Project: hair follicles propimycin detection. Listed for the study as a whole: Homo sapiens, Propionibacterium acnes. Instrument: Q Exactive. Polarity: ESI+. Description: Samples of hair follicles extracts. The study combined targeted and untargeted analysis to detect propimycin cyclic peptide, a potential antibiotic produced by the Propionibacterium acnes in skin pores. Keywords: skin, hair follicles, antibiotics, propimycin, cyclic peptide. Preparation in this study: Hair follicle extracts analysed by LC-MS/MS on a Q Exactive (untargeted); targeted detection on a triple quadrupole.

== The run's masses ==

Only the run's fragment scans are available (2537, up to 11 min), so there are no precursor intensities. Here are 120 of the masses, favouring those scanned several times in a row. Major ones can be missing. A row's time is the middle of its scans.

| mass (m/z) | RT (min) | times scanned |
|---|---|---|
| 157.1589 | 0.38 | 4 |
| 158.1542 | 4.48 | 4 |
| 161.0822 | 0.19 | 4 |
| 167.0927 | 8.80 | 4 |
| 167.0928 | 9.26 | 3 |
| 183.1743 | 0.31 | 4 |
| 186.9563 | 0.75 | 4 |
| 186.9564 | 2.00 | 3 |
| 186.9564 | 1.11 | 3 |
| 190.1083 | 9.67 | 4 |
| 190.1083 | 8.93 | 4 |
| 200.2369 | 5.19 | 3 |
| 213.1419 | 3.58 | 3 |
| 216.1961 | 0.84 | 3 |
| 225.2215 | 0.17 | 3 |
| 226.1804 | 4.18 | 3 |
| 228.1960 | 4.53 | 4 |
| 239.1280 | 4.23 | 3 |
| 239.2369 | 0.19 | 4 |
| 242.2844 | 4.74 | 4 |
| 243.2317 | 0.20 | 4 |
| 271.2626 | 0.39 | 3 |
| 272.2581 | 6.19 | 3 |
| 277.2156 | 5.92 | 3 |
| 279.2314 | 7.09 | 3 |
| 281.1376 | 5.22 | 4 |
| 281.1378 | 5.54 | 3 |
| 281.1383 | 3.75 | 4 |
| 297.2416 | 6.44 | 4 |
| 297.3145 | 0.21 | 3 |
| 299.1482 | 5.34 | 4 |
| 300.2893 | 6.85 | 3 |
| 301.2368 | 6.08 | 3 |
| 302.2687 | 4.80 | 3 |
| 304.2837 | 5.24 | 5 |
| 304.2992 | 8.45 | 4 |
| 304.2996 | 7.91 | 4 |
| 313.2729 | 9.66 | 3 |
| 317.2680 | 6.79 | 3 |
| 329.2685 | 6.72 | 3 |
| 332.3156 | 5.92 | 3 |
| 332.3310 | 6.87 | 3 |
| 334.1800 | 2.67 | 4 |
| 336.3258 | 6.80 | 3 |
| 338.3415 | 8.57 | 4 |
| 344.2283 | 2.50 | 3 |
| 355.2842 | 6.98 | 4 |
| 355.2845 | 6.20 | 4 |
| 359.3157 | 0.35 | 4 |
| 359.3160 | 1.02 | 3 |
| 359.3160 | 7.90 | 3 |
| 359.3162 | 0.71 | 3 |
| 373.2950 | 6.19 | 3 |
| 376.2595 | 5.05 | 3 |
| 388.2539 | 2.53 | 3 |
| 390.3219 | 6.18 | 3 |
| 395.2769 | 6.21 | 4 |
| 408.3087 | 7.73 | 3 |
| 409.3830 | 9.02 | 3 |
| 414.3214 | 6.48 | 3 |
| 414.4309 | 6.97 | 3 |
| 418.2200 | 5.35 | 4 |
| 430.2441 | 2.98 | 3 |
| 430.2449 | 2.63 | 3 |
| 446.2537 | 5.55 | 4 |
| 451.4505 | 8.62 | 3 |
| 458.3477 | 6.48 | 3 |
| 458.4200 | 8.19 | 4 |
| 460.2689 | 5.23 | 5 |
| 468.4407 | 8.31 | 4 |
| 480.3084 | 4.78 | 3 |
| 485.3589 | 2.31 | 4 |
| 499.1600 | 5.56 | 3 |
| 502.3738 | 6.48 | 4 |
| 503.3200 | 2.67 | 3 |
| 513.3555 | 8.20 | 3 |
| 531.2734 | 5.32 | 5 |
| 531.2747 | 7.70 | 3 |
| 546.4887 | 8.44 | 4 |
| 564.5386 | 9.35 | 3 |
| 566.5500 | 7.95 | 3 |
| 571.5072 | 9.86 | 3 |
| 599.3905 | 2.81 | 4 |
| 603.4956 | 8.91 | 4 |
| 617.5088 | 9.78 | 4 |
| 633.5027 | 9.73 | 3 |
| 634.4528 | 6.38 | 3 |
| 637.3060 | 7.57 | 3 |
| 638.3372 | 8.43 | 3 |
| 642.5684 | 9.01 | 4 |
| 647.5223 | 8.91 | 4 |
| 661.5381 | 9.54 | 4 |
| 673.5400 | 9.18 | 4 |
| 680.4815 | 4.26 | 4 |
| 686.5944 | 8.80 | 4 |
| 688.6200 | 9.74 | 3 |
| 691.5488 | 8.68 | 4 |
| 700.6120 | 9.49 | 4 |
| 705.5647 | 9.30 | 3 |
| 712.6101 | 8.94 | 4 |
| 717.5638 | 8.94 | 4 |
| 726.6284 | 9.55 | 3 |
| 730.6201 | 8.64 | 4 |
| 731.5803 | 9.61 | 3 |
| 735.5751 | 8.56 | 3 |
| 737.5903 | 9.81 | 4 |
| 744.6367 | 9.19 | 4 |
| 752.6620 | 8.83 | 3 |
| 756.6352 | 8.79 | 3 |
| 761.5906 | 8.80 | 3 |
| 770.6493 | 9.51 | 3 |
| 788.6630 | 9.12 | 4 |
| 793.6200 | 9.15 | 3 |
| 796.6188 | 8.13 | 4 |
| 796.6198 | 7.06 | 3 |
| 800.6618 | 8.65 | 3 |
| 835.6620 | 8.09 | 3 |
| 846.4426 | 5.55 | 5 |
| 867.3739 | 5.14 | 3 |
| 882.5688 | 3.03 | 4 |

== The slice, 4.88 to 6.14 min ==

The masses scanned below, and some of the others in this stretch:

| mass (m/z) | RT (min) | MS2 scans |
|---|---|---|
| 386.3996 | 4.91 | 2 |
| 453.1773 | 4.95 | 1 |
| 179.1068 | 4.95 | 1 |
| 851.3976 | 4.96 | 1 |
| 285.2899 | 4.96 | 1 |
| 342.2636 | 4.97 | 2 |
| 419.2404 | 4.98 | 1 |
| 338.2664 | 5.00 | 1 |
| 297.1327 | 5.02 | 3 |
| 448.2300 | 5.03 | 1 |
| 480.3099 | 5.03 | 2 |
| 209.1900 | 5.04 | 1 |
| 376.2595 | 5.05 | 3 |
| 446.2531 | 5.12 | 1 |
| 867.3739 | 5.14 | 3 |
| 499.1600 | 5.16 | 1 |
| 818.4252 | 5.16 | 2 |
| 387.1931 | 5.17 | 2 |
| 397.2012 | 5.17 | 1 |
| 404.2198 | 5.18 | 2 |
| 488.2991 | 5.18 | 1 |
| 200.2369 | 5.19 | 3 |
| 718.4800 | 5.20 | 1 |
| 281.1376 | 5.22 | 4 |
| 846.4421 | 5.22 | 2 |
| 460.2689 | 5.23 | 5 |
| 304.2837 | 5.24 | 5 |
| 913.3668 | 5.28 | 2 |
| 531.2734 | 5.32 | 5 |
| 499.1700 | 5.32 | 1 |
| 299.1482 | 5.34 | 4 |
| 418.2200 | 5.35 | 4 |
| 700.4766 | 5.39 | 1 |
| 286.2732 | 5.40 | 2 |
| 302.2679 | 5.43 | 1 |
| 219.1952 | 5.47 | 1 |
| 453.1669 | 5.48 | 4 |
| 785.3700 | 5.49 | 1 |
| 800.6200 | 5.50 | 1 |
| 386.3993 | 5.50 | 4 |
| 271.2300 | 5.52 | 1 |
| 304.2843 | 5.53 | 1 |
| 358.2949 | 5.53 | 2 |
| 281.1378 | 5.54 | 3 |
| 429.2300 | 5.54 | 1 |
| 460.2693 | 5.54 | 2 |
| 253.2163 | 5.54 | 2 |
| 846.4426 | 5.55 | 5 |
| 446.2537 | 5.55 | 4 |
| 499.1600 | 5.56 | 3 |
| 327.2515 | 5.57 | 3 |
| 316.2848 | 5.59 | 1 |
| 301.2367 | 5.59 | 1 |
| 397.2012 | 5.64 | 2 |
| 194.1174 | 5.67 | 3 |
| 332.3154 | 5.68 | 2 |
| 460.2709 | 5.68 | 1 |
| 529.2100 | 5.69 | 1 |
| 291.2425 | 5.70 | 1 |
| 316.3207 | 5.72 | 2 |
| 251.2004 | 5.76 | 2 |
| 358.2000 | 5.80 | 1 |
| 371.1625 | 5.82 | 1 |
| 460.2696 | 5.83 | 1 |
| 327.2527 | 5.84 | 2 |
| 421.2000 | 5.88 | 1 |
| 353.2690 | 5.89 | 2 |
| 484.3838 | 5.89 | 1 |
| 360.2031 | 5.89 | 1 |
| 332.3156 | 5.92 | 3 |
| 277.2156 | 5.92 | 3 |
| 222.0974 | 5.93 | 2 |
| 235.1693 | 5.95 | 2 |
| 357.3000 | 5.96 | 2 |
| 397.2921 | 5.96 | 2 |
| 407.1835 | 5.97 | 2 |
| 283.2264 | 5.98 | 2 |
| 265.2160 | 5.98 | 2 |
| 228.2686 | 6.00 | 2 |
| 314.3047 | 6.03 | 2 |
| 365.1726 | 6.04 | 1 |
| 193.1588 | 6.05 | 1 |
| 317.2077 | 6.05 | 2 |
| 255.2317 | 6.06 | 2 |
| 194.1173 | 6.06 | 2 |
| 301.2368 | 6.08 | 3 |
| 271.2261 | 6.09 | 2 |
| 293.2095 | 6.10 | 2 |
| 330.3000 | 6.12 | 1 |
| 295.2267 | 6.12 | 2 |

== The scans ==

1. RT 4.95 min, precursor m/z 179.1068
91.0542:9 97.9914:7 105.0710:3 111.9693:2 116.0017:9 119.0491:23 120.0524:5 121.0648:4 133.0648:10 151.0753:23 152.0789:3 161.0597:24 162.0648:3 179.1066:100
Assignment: Likely formula C11H14O2 ([M+H]+, ion C11H15O2+).
Peaks: 179.1066 C11H15O2+ precursor | 151.0753 C9H11O2+ loss of C2H4 | 133.0648 C9H9O+ loss of C2H6O | 121.0648 C8H9O+ loss of C3H6O | 119.0491 C8H7O+ loss of C3H8O | 91.0542 C7H7+ loss of C4H8O2

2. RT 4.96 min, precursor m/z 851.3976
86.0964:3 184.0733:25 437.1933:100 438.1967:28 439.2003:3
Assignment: Ion formula probably C48H60NaO12+.
Peaks: 437.1933 C24H30NaO6+

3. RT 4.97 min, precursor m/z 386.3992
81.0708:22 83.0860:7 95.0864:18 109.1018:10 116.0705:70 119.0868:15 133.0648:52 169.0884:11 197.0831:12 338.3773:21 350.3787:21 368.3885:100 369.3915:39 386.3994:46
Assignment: Likely formula C24H51NO2 ([M+H]+, ion C24H52NO2+).

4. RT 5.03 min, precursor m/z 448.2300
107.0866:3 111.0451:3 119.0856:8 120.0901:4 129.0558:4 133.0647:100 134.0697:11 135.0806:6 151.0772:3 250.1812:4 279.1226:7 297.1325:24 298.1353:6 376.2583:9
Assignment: Likely formula C24H30O7 ([M+NH4]+, ion C24H34NO7+).
Peaks: 297.1325 C15H21O6+ | 279.1226 C15H19O5+ | 135.0806 C9H11O+ | 133.0647 C9H9O+ | 119.0856 C9H11+

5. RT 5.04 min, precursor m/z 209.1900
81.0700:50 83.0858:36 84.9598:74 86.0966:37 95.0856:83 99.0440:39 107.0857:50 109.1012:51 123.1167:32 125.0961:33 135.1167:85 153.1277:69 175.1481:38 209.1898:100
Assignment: Precursor loses C4H8 to 153.1277. Small ions: 153.1277 C10H17O+, 109.1012 C8H13+, 107.0857 C8H11+, 95.0856 C7H11+, 83.0858 C6H11+, 81.0700 C6H9+.

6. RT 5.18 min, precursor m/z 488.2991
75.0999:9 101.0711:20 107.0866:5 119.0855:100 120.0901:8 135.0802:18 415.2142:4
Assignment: Ion formula probably C28H42NO6+. A better scan would help confirm this.
Peaks: 135.0802 C9H11O+ | 119.0855 C9H11+

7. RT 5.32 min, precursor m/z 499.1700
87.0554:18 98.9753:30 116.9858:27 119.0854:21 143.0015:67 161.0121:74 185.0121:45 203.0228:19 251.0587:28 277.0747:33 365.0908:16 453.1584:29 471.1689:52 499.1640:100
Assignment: Small ions: 119.0854 C9H11+, 87.0554 C3H7N2O+.

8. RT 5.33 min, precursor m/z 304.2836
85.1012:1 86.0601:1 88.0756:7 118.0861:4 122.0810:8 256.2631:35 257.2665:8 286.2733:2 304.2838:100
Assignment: [M+H]+ of C17H37NO3; a weak lead is N,N-bis(2-hydroxyethyl)tridecan-1-amine oxide, CCCCCCCCCCCCC[N+]([O-])(CCO)CCO or something close to it. Class: Organonitrogen compounds.
Peaks: 304.2838 C17H38NO3+ precursor | 286.2733 C17H36NO2+ loss of H2O | 256.2631 C16H34NO+ loss of CH4O2 | 122.0810 C4H12NO3+ | 118.0861 C5H12NO2+ | 88.0756 C4H10NO+

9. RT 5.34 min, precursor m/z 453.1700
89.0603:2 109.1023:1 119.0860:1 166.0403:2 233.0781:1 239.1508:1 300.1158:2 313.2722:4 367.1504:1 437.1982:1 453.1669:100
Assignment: Small ions: 119.0860 C9H11+, 89.0603 C4H9O2+. Possible markers: 89.0603 (polyethylene glycol unit).

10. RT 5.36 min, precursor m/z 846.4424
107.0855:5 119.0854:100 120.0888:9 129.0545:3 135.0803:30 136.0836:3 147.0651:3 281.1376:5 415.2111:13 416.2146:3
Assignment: Ion formula probably C48H64NO12+. This ion alone may not settle the call.
Peaks: 415.2111 C24H31O6+ | 281.1376 C15H21O5+ | 135.0803 C9H11O+ | 119.0854 C9H11+ | 107.0855 C8H11+

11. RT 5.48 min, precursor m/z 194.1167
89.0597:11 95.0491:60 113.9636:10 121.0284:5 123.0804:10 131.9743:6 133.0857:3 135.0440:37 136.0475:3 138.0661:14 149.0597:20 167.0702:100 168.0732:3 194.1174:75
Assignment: Composition C11H16NO2+; not identified further.
Peaks: 194.1174 C11H16NO2+ precursor | 149.0597 C9H9O2+ loss of C2H7N | 135.0440 C8H7O2+ loss of C3H9N | 123.0804 C8H11O+ loss of C3H5NO | 121.0284 C7H5O2+ loss of C4H11N | 95.0491 C6H7O+ loss of C5H9NO

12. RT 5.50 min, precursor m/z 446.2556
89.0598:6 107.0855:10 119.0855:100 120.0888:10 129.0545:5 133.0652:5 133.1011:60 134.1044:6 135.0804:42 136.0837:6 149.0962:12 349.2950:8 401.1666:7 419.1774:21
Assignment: Likely formula C25H32O6 ([M+NH4]+, ion C25H36NO6+).
Chance of each structure for C25H32O6 [M+NH4]+: Cc1ccc(C2OC3COC(c4ccc(C(C)C)cc4)OC3C(C(O)CO)O2)cc1C 0.12 | Cc1ccc(C2OCC3OC(c4ccc(C(C)C)cc4)OC(C(O)CO)C3O2)cc1C 0.04 | other 0.84
Peaks: 149.0962 C10H13O+ | 135.0804 C9H11O+ | 133.1011 C10H13+ | 133.0652 C9H9O+ | 129.0545 C6H9O3+ | 119.0855 C9H11+ | 107.0855 C8H11+

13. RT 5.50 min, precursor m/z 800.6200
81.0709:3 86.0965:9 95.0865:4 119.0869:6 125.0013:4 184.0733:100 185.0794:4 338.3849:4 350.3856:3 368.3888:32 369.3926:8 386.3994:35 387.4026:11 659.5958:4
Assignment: Ion formula probably C45H87NO8P+. Class: Glycerophospholipids.
Peaks: 386.3994 C24H52NO2+ | 368.3888 C24H50NO+ | 184.0733 C5H15NO4P+ | 95.0865 C7H11+ | 86.0965 C5H12N+

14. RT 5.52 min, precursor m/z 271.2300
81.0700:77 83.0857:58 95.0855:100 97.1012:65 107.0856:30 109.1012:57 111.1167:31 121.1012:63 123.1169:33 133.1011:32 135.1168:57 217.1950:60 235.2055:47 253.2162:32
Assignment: Not annotated.

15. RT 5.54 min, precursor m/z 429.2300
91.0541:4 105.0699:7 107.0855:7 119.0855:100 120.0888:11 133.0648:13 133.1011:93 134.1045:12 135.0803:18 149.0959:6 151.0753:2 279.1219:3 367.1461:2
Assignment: Ion formula probably C25H33O6+. A better scan would help confirm this.
Peaks: 149.0959 C10H13O+ | 135.0803 C9H11O+ | 133.1011 C10H13+ | 133.0648 C9H9O+ | 119.0855 C9H11+ | 107.0855 C8H11+ | 105.0699 C8H9+ | 91.0541 C7H7+

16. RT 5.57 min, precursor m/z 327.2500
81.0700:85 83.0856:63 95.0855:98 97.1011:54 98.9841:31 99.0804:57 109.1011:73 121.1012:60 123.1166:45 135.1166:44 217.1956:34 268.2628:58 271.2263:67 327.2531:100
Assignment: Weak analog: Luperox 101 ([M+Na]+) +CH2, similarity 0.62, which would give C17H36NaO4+. Small ions: 109.1011 C8H13+, 97.1011 C7H13+, 95.0855 C7H11+, 83.0856 C6H11+, 81.0700 C6H9+.

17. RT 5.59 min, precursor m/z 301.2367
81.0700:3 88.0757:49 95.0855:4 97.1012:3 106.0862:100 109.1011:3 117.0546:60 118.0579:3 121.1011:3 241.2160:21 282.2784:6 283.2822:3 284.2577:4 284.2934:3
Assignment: Precursor loses C2H4O2 to 241.2160. Small ions: 117.0546 C5H9O3+, 88.0757 C4H10NO+.

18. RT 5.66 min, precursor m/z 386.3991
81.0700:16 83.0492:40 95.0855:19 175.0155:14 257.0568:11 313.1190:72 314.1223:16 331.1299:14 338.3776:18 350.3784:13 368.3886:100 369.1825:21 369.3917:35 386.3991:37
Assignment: Ion formula probably C24H52NO2+.
Peaks: 386.3991 C24H52NO2+ precursor | 368.3886 C24H50NO+ loss of H2O | 350.3784 C24H48N+ loss of 2 H2O | 338.3776 C23H48N+ loss of CH4O2 | 95.0855 C7H11+ | 83.0492 C5H7O+ | 81.0700 C6H9+

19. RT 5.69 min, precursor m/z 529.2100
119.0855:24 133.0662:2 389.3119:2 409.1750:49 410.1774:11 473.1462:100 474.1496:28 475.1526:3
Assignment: Precursor loses C4H8 to 473.1462. Small ions: 119.0855 C9H11+.

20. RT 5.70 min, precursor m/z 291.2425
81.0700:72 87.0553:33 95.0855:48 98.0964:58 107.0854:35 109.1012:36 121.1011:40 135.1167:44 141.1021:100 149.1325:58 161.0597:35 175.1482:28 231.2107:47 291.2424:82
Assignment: Ion formula probably C18H31N2O+.
Peaks: 291.2424 C18H31N2O+ precursor | 231.2107 C17H27+ loss of CH4N2O | 175.1482 C13H19+ | 149.1325 C11H17+ | 141.1021 C7H13N2O+ | 109.1012 C8H13+ | 107.0854 C8H11+ | 98.0964 C6H12N+ | 95.0855 C7H11+ | 87.0553 C3H7N2O+ | 81.0700 C6H9+

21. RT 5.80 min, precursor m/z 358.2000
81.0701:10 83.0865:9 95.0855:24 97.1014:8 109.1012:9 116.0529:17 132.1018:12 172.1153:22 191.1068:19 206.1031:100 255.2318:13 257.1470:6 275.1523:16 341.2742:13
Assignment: Composition C21H28NO4+; not identified further. A better scan would help confirm this. Much of the strong signal is not assigned to this ion.

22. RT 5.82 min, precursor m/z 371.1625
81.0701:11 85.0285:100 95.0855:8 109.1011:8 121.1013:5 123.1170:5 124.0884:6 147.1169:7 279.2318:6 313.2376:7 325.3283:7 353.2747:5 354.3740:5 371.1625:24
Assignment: Ranked ion formulas (unconfirmed): C25H23O3+ 0.10. Small ions: 147.1169 C11H15+, 109.1011 C8H13+, 95.0855 C7H11+, 85.0285 C4H5O2+, 81.0701 C6H9+.

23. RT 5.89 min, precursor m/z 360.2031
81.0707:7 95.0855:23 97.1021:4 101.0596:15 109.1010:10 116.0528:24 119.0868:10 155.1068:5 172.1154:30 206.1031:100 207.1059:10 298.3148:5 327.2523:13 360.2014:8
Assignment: Ranked ion formulas (unconfirmed): C17H30NO7+ 0.10. Small ions: 155.1068 C9H15O2+, 109.1010 C8H13+, 95.0855 C7H11+, 81.0707 C6H9+.

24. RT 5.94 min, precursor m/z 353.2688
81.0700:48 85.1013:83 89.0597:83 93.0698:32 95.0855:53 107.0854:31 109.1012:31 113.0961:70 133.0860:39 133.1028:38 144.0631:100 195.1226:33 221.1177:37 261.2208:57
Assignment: Small ions: 133.0860 C6H13O3+, 109.1012 C8H13+, 107.0854 C8H11+, 95.0855 C7H11+, 93.0698 C7H9+, 89.0597 C4H9O2+, 85.1013 C6H13+, 81.0700 C6H9+. Possible markers: 133.0860 (polyethylene glycol unit), 89.0597 (polyethylene glycol unit).

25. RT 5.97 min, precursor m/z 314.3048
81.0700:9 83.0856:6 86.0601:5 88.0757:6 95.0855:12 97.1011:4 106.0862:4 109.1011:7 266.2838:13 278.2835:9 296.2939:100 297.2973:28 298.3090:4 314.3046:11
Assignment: Likely formula C19H39NO2 ([M+H]+, ion C19H40NO2+).
Peaks: 314.3046 C19H40NO2+ precursor | 296.2939 C19H38NO+ loss of H2O | 278.2835 C19H36N+ loss of 2 H2O | 266.2838 C18H36N+ loss of CH4O2 | 109.1011 C8H13+ | 106.0862 C4H12NO2+ | 97.1011 C7H13+ | 95.0855 C7H11+ | 88.0757 C4H10NO+ | 86.0601 C4H8NO+ | 83.0856 C6H11+ | 81.0700 C6H9+

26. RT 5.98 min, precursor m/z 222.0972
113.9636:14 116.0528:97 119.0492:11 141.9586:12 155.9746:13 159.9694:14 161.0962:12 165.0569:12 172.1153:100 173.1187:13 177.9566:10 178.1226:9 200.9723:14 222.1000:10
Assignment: Ion formula probably C9H20NOS2+. The call may need more than this one scan.
Chance of each structure for C9H19NOS2 [M+H]+: hydroxy N,N-dibutylcarbamodithioate, CCCCN(CCCC)C(=S)SO 0.30 | other 0.70
Peaks: 222.1000 C9H20NOS2+ precursor | 172.1153 C9H18NS+ loss of H2OS | 116.0528 C5H10NS+

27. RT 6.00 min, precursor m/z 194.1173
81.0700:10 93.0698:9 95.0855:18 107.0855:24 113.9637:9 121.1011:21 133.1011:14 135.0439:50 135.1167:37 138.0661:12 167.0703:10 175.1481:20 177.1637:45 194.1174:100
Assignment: Composition C11H16NO2+; not identified further.
Peaks: 194.1174 C11H16NO2+ precursor | 135.0439 C8H7O2+ loss of C3H9N | 133.1011 C10H13+ loss of CH3NO2 | 107.0855 C8H11+ loss of C3H5NO2 | 95.0855 C7H11+ loss of C4H5NO2 | 93.0698 C7H9+ | 81.0700 C6H9+

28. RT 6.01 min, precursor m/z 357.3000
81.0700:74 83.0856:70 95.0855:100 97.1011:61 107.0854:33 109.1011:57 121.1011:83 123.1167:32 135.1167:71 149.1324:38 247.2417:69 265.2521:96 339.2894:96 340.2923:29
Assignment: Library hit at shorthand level: MG 18:1 | C21H40O4 | [M+H]+.
Peaks: 339.2894 C21H39O3+ loss of H2O | 265.2521 C18H33O+ loss of C3H8O3 | 247.2417 C18H31+ | 149.1324 C11H17+ | 109.1011 C8H13+ | 107.0854 C8H11+ | 97.1011 C7H13+ | 95.0855 C7H11+ | 83.0856 C6H11+ | 81.0700 C6H9+

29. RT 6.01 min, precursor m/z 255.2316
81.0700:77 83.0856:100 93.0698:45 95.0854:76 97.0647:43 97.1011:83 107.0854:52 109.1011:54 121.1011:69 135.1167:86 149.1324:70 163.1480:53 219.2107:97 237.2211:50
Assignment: Composition C16H31O2+; not identified further.
Peaks: 237.2211 C16H29O+ loss of H2O | 219.2107 C16H27+ loss of 2 H2O | 109.1011 C8H13+ | 107.0854 C8H11+ | 97.1011 C7H13+ | 97.0647 C6H9O+ | 95.0854 C7H11+ | 93.0698 C7H9+ | 83.0856 C6H11+ | 81.0700 C6H9+

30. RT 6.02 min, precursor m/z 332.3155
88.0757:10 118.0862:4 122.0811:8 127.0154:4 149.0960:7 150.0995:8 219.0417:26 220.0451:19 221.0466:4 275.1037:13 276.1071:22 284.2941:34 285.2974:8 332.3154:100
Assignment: Ion formula probably C19H42NO3+.

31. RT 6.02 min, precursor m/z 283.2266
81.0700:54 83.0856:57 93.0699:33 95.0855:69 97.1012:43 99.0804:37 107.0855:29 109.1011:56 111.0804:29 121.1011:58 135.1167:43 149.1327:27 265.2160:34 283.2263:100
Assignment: Composition C17H31O3+; not identified further.
Peaks: 283.2263 C17H31O3+ precursor | 265.2160 C17H29O2+ loss of H2O | 149.1327 C11H17+ | 111.0804 C7H11O+ | 109.1011 C8H13+ | 107.0855 C8H11+ | 99.0804 C6H11O+ | 97.1012 C7H13+ | 95.0855 C7H11+ | 93.0699 C7H9+ | 83.0856 C6H11+ | 81.0700 C6H9+

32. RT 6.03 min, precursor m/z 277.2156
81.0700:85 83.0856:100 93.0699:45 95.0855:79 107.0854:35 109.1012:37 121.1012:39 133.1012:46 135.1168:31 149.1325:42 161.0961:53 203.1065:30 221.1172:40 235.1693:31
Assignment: C18H28O2, [M+H]+: FA 18:4 or an isomer (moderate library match).
Peaks: 235.1693 C15H23O2+ loss of C3H6 | 149.1325 C11H17+ | 133.1012 C10H13+ | 109.1012 C8H13+ | 107.0854 C8H11+ | 95.0855 C7H11+ | 93.0699 C7H9+ | 83.0856 C6H11+ | 81.0700 C6H9+

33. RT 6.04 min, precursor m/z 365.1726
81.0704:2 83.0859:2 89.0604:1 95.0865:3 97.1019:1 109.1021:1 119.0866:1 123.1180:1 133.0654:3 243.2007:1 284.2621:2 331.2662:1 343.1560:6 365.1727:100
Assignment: Ion formula probably C21H26NaO4+. A better scan would help confirm this.
Peaks: 365.1727 C21H26NaO4+ precursor | 133.0654 C9H9O+ | 109.1021 C8H13+ | 97.1019 C7H13+ | 95.0865 C7H11+ | 83.0859 C6H11+ | 81.0704 C6H9+

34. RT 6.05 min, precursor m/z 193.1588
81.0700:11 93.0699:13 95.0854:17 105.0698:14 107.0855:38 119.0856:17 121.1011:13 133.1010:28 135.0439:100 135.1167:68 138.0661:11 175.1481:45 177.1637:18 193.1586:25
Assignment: Likely formula C13H20O ([M+H]+, ion C13H21O+).
Peaks: 193.1586 C13H21O+ precursor | 175.1481 C13H19+ loss of H2O | 133.1010 C10H13+ loss of C3H8O | 119.0856 C9H11+ loss of C4H10O | 107.0855 C8H11+ loss of C5H10O | 105.0698 C8H9+ loss of C5H12O | 95.0854 C7H11+ loss of C6H10O | 93.0699 C7H9+ | 81.0700 C6H9+

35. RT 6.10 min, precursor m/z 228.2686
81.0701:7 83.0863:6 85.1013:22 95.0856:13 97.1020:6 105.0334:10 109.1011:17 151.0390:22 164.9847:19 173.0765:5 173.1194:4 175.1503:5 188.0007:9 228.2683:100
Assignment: Composition C15H34N+; not identified further.

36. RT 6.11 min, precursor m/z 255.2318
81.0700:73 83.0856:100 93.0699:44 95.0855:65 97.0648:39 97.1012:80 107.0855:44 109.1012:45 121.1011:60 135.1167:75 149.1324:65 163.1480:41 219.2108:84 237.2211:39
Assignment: Composition C16H31O2+; not identified further.
Peaks: 237.2211 C16H29O+ loss of H2O | 219.2108 C16H27+ loss of 2 H2O | 109.1012 C8H13+ | 107.0855 C8H11+ | 97.1012 C7H13+ | 97.0648 C6H9O+ | 95.0855 C7H11+ | 93.0699 C7H9+ | 83.0856 C6H11+ | 81.0700 C6H9+

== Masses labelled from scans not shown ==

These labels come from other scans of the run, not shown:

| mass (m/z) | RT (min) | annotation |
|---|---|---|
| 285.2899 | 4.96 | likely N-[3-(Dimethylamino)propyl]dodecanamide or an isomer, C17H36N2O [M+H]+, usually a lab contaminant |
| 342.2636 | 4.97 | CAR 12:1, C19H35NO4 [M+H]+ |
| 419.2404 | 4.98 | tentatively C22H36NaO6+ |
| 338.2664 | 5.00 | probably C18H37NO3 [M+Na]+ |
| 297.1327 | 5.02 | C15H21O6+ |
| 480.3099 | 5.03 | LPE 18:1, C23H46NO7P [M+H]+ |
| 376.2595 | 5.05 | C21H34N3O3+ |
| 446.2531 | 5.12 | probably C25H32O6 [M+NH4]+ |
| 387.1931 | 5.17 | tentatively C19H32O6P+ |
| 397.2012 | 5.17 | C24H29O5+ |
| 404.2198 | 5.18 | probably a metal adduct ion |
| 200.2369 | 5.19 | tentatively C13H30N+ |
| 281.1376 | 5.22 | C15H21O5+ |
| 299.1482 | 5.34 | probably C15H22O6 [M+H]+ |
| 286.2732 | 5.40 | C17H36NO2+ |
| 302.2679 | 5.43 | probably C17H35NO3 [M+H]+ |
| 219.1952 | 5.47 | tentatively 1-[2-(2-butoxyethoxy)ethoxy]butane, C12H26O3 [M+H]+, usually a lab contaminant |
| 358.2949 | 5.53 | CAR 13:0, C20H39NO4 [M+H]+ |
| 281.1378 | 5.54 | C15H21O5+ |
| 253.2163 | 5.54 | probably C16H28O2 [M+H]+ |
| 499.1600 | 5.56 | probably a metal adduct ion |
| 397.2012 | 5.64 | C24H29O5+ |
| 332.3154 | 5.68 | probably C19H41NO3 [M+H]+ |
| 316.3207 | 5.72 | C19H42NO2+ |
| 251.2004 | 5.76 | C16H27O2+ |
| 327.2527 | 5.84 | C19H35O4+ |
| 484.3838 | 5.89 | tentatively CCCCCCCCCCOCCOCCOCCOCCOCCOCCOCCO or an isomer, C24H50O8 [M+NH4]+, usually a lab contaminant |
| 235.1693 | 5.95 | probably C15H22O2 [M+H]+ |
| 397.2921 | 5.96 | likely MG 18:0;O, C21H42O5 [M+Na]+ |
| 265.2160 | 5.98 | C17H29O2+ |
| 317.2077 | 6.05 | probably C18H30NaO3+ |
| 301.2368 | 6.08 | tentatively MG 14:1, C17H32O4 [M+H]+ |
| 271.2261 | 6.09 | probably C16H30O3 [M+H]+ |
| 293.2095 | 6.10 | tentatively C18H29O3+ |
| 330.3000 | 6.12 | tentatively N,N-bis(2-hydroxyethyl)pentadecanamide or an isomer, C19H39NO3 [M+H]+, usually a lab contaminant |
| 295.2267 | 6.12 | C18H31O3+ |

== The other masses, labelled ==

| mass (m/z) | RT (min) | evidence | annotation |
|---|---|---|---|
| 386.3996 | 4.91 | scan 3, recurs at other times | probably C24H51NO2 [M+H]+ (perhaps background, or a peak's tail) |
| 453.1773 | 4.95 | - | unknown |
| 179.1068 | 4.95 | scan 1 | probably C11H14O2 [M+H]+ |
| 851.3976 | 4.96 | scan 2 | tentatively C48H60NaO12+ |
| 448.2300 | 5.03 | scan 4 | probably C24H30O7 [M+NH4]+ |
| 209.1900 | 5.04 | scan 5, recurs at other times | unknown (perhaps background, or a peak's tail) |
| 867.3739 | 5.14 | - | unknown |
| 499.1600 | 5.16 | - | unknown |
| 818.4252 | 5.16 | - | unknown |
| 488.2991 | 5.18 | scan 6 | tentatively C28H42NO6+ |
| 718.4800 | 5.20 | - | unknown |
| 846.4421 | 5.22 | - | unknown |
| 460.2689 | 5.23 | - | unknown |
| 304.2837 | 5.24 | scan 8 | tentatively N,N-bis(2-hydroxyethyl)tridecan-1-amine oxide or an isomer, C17H37NO3 [M+H]+, usually a lab contaminant |
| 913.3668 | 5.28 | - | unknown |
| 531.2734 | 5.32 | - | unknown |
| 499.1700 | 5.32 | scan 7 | unknown |
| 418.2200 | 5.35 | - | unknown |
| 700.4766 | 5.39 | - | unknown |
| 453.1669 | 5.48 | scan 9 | unknown |
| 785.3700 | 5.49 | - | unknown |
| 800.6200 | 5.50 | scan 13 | tentatively C45H87NO8P+ |
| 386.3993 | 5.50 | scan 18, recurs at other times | tentatively C24H52NO2+ (perhaps background, or a peak's tail) |
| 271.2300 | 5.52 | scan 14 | unknown |
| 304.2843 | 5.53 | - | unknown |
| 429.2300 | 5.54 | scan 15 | tentatively C25H33O6+ |
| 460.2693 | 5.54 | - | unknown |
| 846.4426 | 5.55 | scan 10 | tentatively C48H64NO12+ |
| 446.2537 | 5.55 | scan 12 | probably C25H32O6 [M+NH4]+ |
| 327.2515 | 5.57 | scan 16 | unknown |
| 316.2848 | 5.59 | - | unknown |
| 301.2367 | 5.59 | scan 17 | unknown |
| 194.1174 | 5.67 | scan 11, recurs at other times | C11H16NO2+ (perhaps background, or a peak's tail) |
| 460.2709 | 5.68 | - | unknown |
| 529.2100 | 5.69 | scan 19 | unknown |
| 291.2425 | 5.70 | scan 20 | tentatively C18H31N2O+ |
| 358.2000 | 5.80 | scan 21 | probably C21H28NO4+ (the spectrum may be mixed) |
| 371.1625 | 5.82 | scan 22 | unknown |
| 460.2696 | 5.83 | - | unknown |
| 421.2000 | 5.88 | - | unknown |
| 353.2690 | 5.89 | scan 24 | unknown |
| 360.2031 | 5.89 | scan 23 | unknown |
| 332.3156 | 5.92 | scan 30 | tentatively C19H42NO3+ |
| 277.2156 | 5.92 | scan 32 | tentatively FA 18:4 or an isomer, C18H28O2 [M+H]+ |
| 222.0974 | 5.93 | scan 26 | tentatively C9H20NOS2+ |
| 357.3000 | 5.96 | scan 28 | putatively MG 18:1, C21H40O4 [M+H]+ |
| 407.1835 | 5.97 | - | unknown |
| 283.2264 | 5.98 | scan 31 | C17H31O3+ |
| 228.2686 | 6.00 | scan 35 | probably C15H34N+ |
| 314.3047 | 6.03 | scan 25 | probably C19H39NO2 [M+H]+ |
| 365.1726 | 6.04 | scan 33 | tentatively C21H26NaO4+ |
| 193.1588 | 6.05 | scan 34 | probably C13H20O [M+H]+ |
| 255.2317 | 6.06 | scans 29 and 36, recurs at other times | C16H31O2+ (perhaps background, or a peak's tail) |
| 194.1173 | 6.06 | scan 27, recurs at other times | C11H16NO2+ (perhaps background, or a peak's tail) |